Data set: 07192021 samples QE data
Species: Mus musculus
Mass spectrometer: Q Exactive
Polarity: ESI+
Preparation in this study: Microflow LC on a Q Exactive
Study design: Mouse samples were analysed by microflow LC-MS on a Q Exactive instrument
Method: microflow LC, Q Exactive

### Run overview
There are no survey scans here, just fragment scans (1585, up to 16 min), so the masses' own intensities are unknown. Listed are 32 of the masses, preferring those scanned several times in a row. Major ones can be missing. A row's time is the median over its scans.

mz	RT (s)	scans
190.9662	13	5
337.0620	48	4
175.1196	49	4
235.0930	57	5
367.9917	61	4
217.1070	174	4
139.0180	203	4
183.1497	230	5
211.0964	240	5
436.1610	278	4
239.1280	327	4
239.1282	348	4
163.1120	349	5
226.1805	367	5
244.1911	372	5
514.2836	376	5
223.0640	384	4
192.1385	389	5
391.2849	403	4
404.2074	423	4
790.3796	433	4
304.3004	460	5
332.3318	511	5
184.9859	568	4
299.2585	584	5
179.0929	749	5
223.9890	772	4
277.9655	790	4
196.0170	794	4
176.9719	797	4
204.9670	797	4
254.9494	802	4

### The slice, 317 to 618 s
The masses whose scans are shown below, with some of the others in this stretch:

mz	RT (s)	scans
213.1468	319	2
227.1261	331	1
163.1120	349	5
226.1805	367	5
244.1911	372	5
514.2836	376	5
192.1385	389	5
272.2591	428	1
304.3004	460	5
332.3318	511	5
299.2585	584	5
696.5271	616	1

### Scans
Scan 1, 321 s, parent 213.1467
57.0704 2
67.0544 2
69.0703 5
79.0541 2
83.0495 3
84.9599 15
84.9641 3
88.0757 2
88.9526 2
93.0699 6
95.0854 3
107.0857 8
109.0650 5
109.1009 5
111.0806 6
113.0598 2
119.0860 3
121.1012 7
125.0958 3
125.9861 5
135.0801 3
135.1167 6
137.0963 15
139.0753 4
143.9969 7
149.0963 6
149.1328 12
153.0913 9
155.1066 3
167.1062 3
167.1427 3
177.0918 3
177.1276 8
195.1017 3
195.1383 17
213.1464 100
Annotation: Composition C10H22NaO3+; not identified further. This ion alone may not settle the call.

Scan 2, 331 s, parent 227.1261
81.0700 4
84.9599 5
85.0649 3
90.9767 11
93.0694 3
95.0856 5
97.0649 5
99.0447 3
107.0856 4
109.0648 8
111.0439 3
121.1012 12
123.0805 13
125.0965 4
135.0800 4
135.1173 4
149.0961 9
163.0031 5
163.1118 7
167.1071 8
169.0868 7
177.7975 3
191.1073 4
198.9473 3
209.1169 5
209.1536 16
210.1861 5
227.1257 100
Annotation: Ion formula probably C10H20NaO4+. The call may need more than this one scan. Estimated probability 0.68.
Peak assignments:
m/z 227.1257 C10H20NaO4+ (precursor)
m/z 167.1071 C10H15O2+
m/z 149.0961 C10H13O+
m/z 135.1173 C10H15+
m/z 135.0800 C9H11O+
m/z 125.0965 C8H13O+
m/z 123.0805 C8H11O+
m/z 121.1012 C9H13+
m/z 111.0439 C6H7O2+
m/z 109.0648 C7H9O+
m/z 107.0856 C8H11+
m/z 99.0447 C5H7O2+
m/z 97.0649 C6H9O+
m/z 95.0856 C7H11+
m/z 93.0694 C7H9+
m/z 85.0649 C5H9O+ loss of C5H11NaO3
m/z 81.0700 C6H9+

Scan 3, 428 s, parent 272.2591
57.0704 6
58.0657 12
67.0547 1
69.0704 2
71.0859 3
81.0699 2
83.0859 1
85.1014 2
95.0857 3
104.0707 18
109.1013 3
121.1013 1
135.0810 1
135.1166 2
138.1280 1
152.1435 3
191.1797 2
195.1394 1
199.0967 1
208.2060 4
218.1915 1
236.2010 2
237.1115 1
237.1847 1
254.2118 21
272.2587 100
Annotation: Composition C16H34NO2+; not identified further. Estimated probability 1.00.
Peak assignments:
m/z 272.2587 C16H34NO2+ (precursor)
m/z 208.2060 C14H26N+
m/z 191.1797 C14H23+
m/z 138.1280 C9H16N+
m/z 135.1166 C10H15+
m/z 121.1013 C9H13+
m/z 109.1013 C8H13+
m/z 104.0707 C4H10NO2+ loss of C12H24
m/z 95.0857 C7H11+
m/z 85.1014 C6H13+ loss of C10H21NO2
m/z 83.0859 C6H11+ loss of C10H23NO2
m/z 81.0699 C6H9+
m/z 71.0859 C5H11+
m/z 69.0704 C5H9+
m/z 67.0547 C5H7+
m/z 58.0657 C3H8N+
m/z 57.0704 C4H9+

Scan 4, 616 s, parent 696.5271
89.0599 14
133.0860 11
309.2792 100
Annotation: Tentatively CCCCCCCCC=CCCCCCCCC(=O)OCCOCCOCCOCCOCCOCCOCCOCCOCCO or a related isomer (C36H70O11, [M+NH4]+). Estimated probability 0.64. Class: Fatty Acyls.
Peak assignments:
m/z 309.2792 C20H37O2+
m/z 133.0860 C6H13O3+
m/z 89.0599 C4H9O2+

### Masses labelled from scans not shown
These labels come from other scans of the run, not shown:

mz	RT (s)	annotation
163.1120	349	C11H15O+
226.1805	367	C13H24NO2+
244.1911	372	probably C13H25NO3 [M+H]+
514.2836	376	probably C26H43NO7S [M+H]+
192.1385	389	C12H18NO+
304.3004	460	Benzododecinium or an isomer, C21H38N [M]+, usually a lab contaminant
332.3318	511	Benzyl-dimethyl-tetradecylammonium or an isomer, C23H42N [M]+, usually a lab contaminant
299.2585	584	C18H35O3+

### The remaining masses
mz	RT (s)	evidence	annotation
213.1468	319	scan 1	probably C10H22NaO3+
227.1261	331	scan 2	tentatively C10H20NaO4+
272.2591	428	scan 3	C16H34NO2+
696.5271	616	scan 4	tentatively CCCCCCCCC=CCCCCCCCC(=O)OCCOCCOCCOCCOCCOCCOCCOCCOCCO or an isomer, C36H70O11 [M+NH4]+, usually a lab contaminant